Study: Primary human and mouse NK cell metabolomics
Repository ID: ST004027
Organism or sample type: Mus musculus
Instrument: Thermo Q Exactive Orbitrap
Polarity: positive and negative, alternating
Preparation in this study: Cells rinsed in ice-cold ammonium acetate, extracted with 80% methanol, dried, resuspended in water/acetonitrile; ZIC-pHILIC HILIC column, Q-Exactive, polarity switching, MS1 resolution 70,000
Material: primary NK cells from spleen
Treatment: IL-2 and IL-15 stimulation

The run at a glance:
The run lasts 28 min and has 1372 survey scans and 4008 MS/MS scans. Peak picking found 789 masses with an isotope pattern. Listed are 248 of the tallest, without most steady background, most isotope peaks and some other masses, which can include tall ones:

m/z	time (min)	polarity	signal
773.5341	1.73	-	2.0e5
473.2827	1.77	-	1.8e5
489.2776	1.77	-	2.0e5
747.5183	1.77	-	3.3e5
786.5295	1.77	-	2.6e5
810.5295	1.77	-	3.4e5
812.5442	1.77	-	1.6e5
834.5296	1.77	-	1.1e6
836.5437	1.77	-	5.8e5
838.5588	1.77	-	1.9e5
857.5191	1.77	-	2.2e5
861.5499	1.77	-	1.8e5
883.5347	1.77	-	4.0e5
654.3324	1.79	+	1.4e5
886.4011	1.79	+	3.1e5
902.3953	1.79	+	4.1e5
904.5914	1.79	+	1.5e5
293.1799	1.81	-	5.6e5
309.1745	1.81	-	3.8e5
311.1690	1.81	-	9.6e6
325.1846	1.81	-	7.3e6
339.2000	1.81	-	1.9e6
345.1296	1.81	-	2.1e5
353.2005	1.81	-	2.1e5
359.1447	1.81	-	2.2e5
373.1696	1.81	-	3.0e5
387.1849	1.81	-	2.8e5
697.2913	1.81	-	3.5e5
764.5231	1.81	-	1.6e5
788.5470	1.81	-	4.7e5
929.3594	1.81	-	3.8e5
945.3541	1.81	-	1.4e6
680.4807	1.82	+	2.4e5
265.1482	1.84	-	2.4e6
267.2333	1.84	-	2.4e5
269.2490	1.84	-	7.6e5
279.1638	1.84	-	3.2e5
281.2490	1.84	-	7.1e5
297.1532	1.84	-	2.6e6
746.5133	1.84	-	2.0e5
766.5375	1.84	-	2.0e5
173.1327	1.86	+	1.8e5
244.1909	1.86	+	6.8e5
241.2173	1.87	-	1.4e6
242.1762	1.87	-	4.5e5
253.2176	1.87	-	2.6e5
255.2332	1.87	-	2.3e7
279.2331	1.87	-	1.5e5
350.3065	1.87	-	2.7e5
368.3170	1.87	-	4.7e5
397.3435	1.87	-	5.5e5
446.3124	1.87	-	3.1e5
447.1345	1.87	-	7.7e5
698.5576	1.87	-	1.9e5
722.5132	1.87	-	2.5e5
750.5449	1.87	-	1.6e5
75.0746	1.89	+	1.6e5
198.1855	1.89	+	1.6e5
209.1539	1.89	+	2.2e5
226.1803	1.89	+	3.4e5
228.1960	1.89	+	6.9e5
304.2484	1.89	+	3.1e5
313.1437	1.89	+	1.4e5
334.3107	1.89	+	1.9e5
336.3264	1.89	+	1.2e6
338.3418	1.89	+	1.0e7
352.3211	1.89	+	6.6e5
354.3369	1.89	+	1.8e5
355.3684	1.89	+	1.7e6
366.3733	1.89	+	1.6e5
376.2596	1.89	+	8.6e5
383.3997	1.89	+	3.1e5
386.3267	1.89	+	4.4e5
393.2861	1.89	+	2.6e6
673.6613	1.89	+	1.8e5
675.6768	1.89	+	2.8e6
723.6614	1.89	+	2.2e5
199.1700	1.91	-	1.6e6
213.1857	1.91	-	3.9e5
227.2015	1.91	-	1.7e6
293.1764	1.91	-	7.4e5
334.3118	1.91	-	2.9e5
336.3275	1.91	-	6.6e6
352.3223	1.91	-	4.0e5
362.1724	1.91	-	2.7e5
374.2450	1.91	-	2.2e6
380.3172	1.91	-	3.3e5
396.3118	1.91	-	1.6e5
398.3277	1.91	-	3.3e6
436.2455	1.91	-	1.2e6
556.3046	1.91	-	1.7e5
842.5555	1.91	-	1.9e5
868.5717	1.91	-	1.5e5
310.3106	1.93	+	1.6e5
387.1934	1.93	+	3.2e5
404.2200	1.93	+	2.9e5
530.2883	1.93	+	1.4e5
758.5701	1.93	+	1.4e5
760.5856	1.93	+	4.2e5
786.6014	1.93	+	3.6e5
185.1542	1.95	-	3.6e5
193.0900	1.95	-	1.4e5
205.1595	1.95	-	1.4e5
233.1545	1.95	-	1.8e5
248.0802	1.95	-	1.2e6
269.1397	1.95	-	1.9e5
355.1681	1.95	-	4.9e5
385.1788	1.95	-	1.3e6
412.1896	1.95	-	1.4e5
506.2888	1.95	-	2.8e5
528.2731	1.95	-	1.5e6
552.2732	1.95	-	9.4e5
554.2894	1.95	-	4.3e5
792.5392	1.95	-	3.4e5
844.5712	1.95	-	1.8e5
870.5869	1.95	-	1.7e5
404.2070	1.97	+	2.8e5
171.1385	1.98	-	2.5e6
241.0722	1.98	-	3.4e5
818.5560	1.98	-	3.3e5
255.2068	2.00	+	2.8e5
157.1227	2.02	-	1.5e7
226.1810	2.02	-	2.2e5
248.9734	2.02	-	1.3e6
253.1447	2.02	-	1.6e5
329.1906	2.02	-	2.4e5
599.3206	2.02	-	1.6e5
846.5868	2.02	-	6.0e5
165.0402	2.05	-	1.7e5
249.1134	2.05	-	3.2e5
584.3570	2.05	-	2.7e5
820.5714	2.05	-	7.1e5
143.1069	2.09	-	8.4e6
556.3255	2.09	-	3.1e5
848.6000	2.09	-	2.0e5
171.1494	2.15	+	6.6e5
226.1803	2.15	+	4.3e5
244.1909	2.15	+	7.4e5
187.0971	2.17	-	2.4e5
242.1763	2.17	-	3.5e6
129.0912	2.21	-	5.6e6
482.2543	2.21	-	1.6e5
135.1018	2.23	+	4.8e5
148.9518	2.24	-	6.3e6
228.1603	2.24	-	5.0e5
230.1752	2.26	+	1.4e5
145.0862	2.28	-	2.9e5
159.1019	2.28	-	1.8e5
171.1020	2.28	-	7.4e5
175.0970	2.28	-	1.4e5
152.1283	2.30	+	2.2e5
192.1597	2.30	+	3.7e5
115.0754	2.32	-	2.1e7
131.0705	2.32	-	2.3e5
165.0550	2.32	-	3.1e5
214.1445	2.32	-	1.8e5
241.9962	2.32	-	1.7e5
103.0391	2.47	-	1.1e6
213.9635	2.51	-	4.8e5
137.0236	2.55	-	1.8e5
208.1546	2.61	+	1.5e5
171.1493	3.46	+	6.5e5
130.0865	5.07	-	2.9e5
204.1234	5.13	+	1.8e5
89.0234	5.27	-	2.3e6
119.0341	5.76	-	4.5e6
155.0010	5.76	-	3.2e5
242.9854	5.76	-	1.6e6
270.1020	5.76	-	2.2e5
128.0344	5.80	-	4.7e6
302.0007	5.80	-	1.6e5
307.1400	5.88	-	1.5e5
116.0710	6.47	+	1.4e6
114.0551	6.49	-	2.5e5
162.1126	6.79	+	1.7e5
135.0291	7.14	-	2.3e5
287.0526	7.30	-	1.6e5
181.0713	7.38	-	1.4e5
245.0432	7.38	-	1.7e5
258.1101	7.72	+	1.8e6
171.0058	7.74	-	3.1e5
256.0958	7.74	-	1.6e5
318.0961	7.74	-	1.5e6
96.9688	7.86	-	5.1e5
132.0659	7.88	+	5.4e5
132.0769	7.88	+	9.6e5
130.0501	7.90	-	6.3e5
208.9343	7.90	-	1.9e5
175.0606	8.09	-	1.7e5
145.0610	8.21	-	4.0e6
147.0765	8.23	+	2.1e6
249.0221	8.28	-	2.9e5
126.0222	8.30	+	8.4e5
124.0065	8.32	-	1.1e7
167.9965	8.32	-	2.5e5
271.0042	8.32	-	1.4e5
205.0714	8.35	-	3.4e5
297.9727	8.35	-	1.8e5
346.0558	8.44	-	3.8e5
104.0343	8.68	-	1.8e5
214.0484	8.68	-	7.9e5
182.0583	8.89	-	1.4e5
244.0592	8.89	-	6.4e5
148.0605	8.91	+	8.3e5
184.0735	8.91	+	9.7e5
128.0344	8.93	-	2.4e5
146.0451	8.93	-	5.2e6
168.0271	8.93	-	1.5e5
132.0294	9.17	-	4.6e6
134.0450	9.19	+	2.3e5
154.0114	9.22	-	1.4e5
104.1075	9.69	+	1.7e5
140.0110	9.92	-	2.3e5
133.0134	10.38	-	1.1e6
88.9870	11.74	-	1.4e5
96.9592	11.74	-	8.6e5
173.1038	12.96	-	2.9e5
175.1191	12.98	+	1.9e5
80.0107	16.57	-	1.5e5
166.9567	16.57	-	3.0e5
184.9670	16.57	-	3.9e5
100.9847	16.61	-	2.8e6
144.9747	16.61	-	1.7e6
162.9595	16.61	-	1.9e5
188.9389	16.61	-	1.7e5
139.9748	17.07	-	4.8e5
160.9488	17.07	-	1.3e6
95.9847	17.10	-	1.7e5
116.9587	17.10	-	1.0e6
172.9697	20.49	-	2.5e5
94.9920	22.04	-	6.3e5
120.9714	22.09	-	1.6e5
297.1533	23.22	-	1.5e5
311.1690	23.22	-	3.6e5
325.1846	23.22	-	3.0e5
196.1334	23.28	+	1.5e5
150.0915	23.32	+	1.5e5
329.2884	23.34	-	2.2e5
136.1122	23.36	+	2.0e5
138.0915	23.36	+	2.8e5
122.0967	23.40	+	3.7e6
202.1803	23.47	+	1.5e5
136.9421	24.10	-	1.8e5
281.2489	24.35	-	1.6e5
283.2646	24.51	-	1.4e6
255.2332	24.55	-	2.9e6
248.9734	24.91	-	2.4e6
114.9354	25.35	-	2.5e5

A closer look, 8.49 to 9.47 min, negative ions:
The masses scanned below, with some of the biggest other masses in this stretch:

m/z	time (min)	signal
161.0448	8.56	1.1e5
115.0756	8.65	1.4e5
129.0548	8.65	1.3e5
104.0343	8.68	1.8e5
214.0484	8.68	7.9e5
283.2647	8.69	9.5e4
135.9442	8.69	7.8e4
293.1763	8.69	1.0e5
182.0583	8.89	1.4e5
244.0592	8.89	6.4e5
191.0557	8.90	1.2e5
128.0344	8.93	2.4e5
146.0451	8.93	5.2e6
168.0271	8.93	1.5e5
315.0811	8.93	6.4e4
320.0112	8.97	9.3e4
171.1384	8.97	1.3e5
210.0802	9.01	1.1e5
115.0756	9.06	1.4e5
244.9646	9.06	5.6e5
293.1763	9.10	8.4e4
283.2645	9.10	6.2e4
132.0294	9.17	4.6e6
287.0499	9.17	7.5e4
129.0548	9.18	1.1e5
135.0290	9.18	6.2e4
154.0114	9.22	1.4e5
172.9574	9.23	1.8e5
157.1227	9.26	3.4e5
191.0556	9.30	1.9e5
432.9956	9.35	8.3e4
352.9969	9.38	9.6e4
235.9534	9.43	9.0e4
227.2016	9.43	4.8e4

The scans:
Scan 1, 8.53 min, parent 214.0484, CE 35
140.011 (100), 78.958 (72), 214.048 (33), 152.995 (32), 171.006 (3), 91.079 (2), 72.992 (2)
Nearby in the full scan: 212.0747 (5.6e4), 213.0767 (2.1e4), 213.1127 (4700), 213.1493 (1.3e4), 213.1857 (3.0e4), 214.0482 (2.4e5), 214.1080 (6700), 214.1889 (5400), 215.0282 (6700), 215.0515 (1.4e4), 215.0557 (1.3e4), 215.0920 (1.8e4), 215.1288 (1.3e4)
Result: Composition C5H13NO6P-; not identified further. Likely class: Glycerophospholipids.
Peak formulas, by exact mass:
214.048 precursor
152.995 C3H6O5P- (loss of C2H7NO)
140.011 C2H7NO4P- (loss of C3H6O2)
78.958 O3P-

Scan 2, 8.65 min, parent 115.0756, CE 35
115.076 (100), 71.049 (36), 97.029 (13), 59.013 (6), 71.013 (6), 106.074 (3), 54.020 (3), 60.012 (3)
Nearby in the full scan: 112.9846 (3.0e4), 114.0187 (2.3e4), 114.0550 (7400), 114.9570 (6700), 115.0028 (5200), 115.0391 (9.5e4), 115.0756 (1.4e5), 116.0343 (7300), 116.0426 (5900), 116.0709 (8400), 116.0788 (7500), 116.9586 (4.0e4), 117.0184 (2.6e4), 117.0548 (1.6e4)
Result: Neutral losses: C4H8 to 59.013. Small ions: 71.013 C3H3O2-, 59.013 C2H3O2-.

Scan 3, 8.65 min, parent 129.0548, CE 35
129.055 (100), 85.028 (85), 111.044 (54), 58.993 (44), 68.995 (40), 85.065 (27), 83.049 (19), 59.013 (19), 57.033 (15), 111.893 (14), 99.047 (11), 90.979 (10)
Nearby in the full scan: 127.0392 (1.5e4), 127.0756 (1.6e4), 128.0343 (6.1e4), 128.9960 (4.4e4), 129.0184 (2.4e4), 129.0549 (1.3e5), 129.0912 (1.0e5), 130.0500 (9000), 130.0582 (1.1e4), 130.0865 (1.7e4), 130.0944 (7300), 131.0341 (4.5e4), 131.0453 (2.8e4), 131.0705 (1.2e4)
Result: Ion formula probably C6H9O3-. The spectrum may be mixed.
Peak formulas, by exact mass:
129.055 precursor
111.044 C6H7O2- (loss of H2O)
99.047 C5H7O2- (loss of CH2O)
85.065 C5H9O- (loss of CO2)
85.028 C4H5O2- (loss of C2H4O)
83.049 C5H7O- (loss of CH2O2)
59.013 C2H3O2- (loss of C4H6O)
57.033 C3H5O- (loss of C3H4O2)

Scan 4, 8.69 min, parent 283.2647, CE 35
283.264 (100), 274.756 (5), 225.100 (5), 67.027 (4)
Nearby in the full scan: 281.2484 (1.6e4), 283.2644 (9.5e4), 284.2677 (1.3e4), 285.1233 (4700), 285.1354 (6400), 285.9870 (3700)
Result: Ion formula probably C18H35O2-.

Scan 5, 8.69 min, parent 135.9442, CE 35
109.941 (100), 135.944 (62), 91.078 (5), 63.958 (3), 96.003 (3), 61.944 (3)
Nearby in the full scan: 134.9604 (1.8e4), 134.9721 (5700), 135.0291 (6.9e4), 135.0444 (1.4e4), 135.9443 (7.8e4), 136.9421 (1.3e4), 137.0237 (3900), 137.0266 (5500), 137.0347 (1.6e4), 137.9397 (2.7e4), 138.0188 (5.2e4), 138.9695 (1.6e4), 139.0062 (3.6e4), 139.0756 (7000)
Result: Likely inorganic or metal-containing ion.

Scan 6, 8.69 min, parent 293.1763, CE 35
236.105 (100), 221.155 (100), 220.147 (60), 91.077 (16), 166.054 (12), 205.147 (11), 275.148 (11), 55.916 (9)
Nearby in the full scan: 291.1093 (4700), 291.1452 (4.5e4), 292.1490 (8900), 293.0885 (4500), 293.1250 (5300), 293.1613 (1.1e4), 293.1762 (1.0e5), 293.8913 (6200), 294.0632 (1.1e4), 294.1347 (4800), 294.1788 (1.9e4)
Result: Tentatively CC(C)(C)C1=CC(O)(CCC(=O)O)C=C(C(C)(C)C)C1=O or a related isomer (C17H26O4, [M-H]-).
Peak formulas, by exact mass:
221.155 C14H21O2- (loss of C3H4O2)
205.147 C10H21O4- (loss of C7H4)
91.077 C4H11O2-
Structure candidates for C17H26O4 [M-H]-, most likely first:
0.33 CC(C)(C)C1=CC(O)(CCC(=O)O)C=C(C(C)(C)C)C1=O
0.10 2-(3,5-ditert-butyl-4-hydroxyphenoxy)propanoic acid, CC(Oc1cc(C(C)(C)C)c(O)c(C(C)(C)C)c1)C(=O)O
0.57 other

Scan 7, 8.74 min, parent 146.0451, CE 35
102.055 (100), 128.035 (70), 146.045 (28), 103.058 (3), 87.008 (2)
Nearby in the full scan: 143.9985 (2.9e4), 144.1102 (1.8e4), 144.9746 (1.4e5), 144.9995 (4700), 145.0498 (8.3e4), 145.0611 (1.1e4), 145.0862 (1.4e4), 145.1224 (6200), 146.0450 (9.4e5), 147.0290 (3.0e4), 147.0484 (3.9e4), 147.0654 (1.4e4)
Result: [M-H]- of C5H9NO4; best candidate, uncertain: glutamic acid, NC(CCC(=O)O)C(=O)O. Likely class: Carboxylic acids and derivatives.
Peak formulas, by exact mass:
146.045 precursor
128.035 C5H6NO3- (loss of H2O)
102.055 C4H8NO2- (loss of CO2)
Structure candidates for C5H9NO4 [M-H]-, most likely first:
0.64 glutamic acid, NC(CCC(=O)O)C(=O)O
0.36 other

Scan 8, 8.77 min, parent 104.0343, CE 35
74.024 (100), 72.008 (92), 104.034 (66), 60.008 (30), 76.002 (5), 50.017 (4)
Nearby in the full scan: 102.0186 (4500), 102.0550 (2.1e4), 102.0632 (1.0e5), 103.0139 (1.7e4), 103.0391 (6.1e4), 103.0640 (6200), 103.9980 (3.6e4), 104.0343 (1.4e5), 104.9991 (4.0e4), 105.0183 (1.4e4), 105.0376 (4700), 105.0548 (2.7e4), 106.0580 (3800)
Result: Tentative formulas, best first: C3H6NO3- 0.63. The first would be C3H7NO3 as [M-H]-. Under C3H6NO3-: assigned ions: 74.024 C2H4NO2-, 72.008 C2H2NO2-, 60.008 CH2NO2-. Neutral losses: CH2O to 74.024, CH4O to 72.008.

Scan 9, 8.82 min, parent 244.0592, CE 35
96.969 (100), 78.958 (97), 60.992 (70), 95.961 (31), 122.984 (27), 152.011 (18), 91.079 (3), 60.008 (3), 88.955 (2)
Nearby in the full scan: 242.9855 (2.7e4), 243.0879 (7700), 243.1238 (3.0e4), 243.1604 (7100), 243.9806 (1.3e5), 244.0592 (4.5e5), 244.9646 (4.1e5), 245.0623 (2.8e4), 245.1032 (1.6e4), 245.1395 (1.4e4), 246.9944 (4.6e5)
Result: Tentative formulas, best first: C6H15NO7P- 0.77. Under C6H15NO7P-: assigned ions: 122.984 C2H4O4P-, 96.969 H2O4P-, 78.958 O3P-, 60.992 CHO3-.

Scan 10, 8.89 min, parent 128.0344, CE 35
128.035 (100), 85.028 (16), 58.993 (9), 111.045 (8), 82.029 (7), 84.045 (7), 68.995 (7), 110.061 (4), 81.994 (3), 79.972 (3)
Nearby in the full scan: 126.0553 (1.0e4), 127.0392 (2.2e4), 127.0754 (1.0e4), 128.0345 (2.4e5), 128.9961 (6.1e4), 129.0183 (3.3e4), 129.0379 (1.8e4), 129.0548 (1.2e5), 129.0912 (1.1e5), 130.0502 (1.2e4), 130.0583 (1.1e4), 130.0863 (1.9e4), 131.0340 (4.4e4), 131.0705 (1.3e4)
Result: Comes out with scan 7, whose fragments include this mass, so it may be a piece broken off in the ion source. Without that clue: Ion formula probably C5H6NO3-. Another ion of the same compound would help confirm this.
Peak formulas, by exact mass:
128.035 precursor
85.028 C4H5O2- (loss of HNCO)
84.045 C4H6NO- (loss of CO2)
82.029 C4H4NO- (loss of CH2O2)
81.994 C3NO2- (loss of C2H6O)

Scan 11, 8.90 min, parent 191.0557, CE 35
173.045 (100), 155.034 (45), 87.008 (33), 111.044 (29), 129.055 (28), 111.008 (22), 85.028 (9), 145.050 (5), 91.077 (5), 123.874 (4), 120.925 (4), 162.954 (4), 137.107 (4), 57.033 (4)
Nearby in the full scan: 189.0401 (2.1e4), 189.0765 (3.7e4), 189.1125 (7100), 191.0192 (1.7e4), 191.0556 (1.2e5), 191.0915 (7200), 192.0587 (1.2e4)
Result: Ion formula probably C7H11O6-.
Peak formulas, by exact mass:
173.045 C7H9O5- (loss of H2O)
155.034 C7H7O4- (loss of 2 H2O)
145.050 C6H9O4- (loss of CH2O2)
129.055 C6H9O3- (loss of CH2O3)
111.044 C6H7O2- (loss of CH4O4)
111.008 C5H3O3-
91.077 C4H11O2- (loss of C3O4)
87.008 C3H3O3-
85.028 C4H5O2-

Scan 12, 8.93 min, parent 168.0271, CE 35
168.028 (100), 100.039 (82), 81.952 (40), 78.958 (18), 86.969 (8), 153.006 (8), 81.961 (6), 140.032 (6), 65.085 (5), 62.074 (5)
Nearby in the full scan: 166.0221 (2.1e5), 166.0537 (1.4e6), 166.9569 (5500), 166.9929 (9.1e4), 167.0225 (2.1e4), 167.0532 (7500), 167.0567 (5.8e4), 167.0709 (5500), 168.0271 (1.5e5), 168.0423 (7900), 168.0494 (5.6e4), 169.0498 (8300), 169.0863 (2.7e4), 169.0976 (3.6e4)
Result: Elutes with scan 7, and the two masses fit one molecule, C5H9NO4, as [M-H]- there and [M+Na-2H]- here. Likely glutamic acid, NC(CCC(=O)O)C(=O)O (C5H9NO4, [M+Na-2H]-). Likely class: Carboxylic acids and derivatives. Another ion of the same compound would help confirm this.
Peak formulas, by exact mass:
168.028 precursor
140.032 C4H7NNaO3- (loss of CO)

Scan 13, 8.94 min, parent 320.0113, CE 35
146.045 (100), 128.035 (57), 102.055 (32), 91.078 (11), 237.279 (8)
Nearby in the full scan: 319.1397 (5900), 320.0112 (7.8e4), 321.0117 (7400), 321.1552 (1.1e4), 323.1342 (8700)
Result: Small ions: 102.055 C4H8NO2-, 91.078 C4H11O2-.

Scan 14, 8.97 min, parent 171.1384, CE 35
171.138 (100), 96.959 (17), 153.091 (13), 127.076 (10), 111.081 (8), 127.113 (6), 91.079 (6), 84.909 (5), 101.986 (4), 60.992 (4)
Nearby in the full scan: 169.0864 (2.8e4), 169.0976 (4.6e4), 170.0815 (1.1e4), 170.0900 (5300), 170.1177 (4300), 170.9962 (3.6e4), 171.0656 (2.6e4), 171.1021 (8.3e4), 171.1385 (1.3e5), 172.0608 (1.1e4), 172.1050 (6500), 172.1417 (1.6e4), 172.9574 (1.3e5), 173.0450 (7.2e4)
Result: Ion formula probably C10H19O2-. The spectrum may be mixed.

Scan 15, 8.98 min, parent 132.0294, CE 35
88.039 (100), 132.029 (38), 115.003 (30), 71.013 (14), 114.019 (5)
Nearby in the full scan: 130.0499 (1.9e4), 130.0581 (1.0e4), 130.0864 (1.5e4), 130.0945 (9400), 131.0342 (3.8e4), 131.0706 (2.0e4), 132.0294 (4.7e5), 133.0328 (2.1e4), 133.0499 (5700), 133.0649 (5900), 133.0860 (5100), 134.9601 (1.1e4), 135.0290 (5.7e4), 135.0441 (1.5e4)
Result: [M-H]- of C4H7NO4; probably Aspartic acid, NC(CC(=O)O)C(=O)O or a near isomer. Likely class: Carboxylic acids and derivatives.
Peak formulas, by exact mass:
132.029 precursor
115.003 C4H3O4- (loss of NH3)
114.019 C4H4NO3- (loss of H2O)
88.039 C3H6NO2- (loss of CO2)
71.013 C3H3O2- (loss of CH3NO2)
Structure candidates for C4H7NO4 [M-H]-, most likely first:
0.41 Aspartic acid, NC(CC(=O)O)C(=O)O
0.59 other

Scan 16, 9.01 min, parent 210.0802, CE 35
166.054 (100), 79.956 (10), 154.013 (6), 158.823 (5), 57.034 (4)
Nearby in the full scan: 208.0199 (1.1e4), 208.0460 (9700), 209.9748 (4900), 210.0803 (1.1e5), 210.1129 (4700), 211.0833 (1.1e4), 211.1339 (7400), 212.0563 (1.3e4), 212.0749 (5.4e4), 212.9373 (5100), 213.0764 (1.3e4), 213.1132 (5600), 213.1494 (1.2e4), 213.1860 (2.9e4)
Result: Tentative formulas, best first: C7H16NO4S- 0.50.

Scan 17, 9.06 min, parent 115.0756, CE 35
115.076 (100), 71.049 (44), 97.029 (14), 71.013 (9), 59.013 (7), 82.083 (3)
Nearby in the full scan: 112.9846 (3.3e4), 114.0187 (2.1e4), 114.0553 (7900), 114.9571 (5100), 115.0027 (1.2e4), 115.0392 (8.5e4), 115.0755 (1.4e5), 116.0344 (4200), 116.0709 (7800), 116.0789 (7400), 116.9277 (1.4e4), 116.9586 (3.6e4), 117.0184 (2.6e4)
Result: Neutral losses: C4H8 to 59.013. Small ions: 71.013 C3H3O2-, 59.013 C2H3O2-.

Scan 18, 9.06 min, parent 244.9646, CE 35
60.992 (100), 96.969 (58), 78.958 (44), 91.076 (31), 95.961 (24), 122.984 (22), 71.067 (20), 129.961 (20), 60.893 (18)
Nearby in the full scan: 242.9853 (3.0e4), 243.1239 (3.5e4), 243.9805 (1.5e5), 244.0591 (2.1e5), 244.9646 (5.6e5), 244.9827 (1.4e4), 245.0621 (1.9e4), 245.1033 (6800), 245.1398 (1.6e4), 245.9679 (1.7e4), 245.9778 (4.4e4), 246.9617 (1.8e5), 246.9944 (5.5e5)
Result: Likely inorganic or metal-containing ion.

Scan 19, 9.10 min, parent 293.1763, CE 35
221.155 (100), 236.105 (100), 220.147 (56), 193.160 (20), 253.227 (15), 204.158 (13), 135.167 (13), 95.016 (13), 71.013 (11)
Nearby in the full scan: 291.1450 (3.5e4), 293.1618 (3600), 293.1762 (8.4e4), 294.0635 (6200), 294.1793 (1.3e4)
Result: Tentatively CC(C)(C)C1=CC(O)(CCC(=O)O)C=C(C(C)(C)C)C1=O or a related isomer (C17H26O4, [M-H]-).
Peak formulas, by exact mass:
221.155 C14H21O2- (loss of C3H4O2)
193.160 C13H21O-
95.016 C5H3O2-
71.013 C3H3O2-
Structure candidates for C17H26O4 [M-H]-, most likely first:
0.33 CC(C)(C)C1=CC(O)(CCC(=O)O)C=C(C(C)(C)C)C1=O
0.10 2-(3,5-ditert-butyl-4-hydroxyphenoxy)propanoic acid, CC(Oc1cc(C(C)(C)C)c(O)c(C(C)(C)C)c1)C(=O)O
0.57 other

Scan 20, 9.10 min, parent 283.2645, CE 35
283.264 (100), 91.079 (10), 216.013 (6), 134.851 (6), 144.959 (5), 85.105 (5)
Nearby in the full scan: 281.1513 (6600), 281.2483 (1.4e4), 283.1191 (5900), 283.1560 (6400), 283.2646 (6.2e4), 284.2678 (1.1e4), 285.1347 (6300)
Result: Ion formula probably C18H35O2-.

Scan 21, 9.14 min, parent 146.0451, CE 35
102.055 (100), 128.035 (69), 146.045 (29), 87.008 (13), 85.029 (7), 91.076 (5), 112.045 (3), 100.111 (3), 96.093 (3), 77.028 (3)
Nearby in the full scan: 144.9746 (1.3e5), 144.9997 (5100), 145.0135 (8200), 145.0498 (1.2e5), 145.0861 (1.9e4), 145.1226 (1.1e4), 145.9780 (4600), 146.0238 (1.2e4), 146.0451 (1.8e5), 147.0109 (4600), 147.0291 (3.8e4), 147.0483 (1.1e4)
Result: This mass peaks at the same time as that of scan 12, and together they fit one molecule, C5H9NO4, as [M+Na-2H]- there and [M-H]- here. [M-H]- of C5H9NO4; best candidate, uncertain: glutamic acid, NC(CCC(=O)O)C(=O)O. Likely class: Carboxylic acids and derivatives.
Peak formulas, by exact mass:
146.045 precursor
128.035 C5H6NO3- (loss of H2O)
102.055 C4H8NO2- (loss of CO2)
87.008 C3H3O3- (loss of C2H5NO)
85.029 C4H5O2- (loss of CH3NO2)
Structure candidates for C5H9NO4 [M-H]-, most likely first:
0.63 glutamic acid, NC(CCC(=O)O)C(=O)O
0.37 other

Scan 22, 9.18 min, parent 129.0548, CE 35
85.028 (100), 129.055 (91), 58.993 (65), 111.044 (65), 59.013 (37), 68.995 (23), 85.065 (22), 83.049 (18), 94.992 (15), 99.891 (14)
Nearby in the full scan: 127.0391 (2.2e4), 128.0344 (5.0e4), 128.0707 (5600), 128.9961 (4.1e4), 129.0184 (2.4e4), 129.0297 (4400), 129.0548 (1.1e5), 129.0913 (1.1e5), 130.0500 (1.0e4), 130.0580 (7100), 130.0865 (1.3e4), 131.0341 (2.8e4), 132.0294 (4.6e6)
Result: Ion formula probably C6H9O3-. The spectrum may be mixed.
Peak formulas, by exact mass:
129.055 precursor
111.044 C6H7O2- (loss of H2O)
85.065 C5H9O- (loss of CO2)
85.028 C4H5O2- (loss of C2H4O)
83.049 C5H7O- (loss of CH2O2)
59.013 C2H3O2- (loss of C4H6O)

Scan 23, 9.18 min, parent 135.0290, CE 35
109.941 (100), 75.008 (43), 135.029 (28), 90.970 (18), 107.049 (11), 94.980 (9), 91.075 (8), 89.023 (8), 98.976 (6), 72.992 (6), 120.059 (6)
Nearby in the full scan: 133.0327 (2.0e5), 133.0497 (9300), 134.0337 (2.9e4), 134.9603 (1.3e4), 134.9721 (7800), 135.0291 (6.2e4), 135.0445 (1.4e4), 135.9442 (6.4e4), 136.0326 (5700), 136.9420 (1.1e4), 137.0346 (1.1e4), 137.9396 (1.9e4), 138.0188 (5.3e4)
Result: Ion formula probably C4H7O5-. The call may need more than this one scan. Some main peaks are unassigned, so the spectrum may be mixed.

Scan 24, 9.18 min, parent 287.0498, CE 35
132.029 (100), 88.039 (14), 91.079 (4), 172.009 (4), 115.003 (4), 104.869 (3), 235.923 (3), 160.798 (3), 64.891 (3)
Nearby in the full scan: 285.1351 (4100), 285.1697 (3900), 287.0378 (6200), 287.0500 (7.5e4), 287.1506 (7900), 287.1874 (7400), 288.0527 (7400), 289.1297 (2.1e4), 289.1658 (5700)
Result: Tentative formulas, best first: C10H11N2O8- 0.24. Small ions: 88.039 C3H6NO2-.

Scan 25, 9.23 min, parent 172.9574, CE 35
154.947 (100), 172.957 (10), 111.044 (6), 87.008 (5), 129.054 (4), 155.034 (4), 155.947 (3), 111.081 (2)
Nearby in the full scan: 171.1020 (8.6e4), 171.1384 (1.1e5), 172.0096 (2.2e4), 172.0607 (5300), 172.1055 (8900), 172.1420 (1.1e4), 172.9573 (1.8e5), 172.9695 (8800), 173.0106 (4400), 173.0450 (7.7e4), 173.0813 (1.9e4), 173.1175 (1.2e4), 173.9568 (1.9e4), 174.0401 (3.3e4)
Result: Likely inorganic or metal-containing ion.

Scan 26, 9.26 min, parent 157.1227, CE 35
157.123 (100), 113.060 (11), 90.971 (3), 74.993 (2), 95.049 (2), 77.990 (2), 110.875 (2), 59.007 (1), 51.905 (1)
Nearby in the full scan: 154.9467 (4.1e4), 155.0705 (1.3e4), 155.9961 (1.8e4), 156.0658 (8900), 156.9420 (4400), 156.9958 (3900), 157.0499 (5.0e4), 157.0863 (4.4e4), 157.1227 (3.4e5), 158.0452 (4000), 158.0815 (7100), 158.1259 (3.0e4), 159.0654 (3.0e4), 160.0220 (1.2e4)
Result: Tentative formulas, best first: C9H17O2- 0.56. The first would be C9H18O2 as [M-H]-. Under C9H17O2-: assigned ions: 113.060 C6H9O2-, 95.049 C6H7O-.

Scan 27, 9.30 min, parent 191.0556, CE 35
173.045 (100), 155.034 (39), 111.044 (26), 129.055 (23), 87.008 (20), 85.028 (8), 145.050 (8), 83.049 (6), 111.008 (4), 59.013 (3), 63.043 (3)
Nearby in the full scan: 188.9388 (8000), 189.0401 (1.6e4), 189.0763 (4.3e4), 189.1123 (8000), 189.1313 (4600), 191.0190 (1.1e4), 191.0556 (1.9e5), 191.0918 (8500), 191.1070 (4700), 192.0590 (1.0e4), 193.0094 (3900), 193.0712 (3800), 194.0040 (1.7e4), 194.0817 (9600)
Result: Ion formula probably C7H11O6-.
Peak formulas, by exact mass:
173.045 C7H9O5- (loss of H2O)
155.034 C7H7O4- (loss of 2 H2O)
145.050 C6H9O4- (loss of CH2O2)
129.055 C6H9O3- (loss of CH2O3)
111.044 C6H7O2- (loss of CH4O4)
87.008 C3H3O3-
85.028 C4H5O2-
83.049 C5H7O-

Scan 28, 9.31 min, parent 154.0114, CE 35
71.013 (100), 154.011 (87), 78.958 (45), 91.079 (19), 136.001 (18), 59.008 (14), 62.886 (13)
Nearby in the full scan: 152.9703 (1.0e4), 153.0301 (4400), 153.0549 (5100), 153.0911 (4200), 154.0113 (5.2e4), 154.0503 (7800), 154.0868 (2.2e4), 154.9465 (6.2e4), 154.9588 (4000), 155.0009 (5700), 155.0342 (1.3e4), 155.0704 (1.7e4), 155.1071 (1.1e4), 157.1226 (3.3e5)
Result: This mass peaks at the same time as that of scan 15, and together they fit one molecule, C4H7NO4, as [M-H]- there and [M+Na-2H]- here. [M+Na-2H]- of C4H7NO4; probably Aspartic acid, NC(CC(=O)O)C(=O)O or a near isomer. Likely class: Carboxylic acids and derivatives. Another ion of the same compound would help confirm this.
Peak formulas, by exact mass:
154.011 precursor
136.001 C4H3NNaO3- (loss of H2O)

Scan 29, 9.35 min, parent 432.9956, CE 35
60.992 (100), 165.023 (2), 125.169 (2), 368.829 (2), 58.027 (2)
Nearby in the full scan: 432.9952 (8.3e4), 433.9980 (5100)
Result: Tentative formulas, best first: C12H11N4O10P2- 0.11.

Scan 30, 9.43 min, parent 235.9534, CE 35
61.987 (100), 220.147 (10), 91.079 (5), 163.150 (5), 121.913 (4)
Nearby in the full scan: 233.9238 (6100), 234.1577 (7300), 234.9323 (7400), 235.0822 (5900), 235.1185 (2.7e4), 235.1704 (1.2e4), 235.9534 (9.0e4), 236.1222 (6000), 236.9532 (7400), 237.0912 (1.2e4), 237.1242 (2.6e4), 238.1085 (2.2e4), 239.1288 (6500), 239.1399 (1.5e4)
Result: Tentative formulas, best first: C7H4Cl2NO4- 0.31.

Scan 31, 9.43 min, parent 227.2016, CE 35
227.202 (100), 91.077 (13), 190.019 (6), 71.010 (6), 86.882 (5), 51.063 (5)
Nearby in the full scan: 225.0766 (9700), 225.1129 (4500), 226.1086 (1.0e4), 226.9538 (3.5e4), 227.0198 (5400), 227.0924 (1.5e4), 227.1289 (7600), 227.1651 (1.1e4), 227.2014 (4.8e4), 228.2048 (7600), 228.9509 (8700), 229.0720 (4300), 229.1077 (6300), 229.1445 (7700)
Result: Ion formula probably C14H27O2-. The spectrum may be mixed.

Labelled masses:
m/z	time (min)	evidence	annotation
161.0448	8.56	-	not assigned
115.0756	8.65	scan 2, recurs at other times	not assigned (perhaps background, or a peak's tail)
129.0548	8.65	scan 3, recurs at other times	tentatively C6H9O3- (the spectrum may be mixed) (perhaps background, or a peak's tail)
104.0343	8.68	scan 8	not assigned
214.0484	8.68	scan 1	C5H13NO6P-
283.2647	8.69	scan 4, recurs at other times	tentatively C18H35O2- (perhaps background, or a peak's tail)
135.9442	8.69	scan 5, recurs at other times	probably an inorganic or metal-containing ion (perhaps background, or a peak's tail)
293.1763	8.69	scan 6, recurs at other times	tentatively CC(C)(C)C1=CC(O)(CCC(=O)O)C=C(C(C)(C)C)C1=O or an isomer, C17H26O4 [M-H]-, usually a lab contaminant (perhaps background, or a peak's tail)
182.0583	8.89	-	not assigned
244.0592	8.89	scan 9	not assigned
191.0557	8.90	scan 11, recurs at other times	tentatively C7H11O6- (perhaps background, or a peak's tail)
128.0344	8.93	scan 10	tentatively C5H6NO3-
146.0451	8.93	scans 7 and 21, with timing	probably [M-H]- of the molecule that gives 168.0271 (likely glutamic acid)
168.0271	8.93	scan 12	likely glutamic acid, C5H9NO4 [M+Na-2H]-
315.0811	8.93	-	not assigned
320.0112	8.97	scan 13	not assigned
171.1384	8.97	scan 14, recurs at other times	tentatively C10H19O2- (the spectrum may be mixed) (perhaps background, or a peak's tail)
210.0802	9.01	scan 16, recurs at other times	not assigned (perhaps background, or a peak's tail)
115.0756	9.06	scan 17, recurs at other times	not assigned (perhaps background, or a peak's tail)
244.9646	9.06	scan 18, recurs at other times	probably an inorganic or metal-containing ion (perhaps background, or a peak's tail)
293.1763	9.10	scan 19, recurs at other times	tentatively CC(C)(C)C1=CC(O)(CCC(=O)O)C=C(C(C)(C)C)C1=O or an isomer, C17H26O4 [M-H]-, usually a lab contaminant (perhaps background, or a peak's tail)
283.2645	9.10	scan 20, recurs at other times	tentatively C18H35O2- (perhaps background, or a peak's tail)
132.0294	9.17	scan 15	likely Aspartic acid or an isomer, C4H7NO4 [M-H]-
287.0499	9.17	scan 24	not assigned
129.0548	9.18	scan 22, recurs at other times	tentatively C6H9O3- (the spectrum may be mixed) (perhaps background, or a peak's tail)
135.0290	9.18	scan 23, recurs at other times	tentatively C4H7O5- (the spectrum may be mixed) (perhaps background, or a peak's tail)
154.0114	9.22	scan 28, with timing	probably [M+Na-2H]- of the molecule that gives 132.0294 (likely Aspartic acid or an isomer)
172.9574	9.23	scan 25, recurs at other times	probably an inorganic or metal-containing ion (perhaps background, or a peak's tail)
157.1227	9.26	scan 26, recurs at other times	not assigned (perhaps background, or a peak's tail)
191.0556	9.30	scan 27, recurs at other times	tentatively C7H11O6- (perhaps background, or a peak's tail)
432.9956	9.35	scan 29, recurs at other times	not assigned (perhaps background, or a peak's tail)
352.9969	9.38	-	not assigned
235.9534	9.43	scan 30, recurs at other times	not assigned (perhaps background, or a peak's tail)
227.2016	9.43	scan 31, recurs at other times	tentatively C14H27O2- (the spectrum may be mixed) (perhaps background, or a peak's tail)

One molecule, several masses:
- At 8.93 min, 2 masses probably come from one molecule, likely glutamic acid (C5H9NO4): 168.0271 [M+Na-2H]- and 146.0451 [M-H]-.
- At 9.17 min, 2 masses probably come from one molecule, likely Aspartic acid or an isomer (C4H7NO4): 132.0294 [M-H]- and 154.0114 [M+Na-2H]-.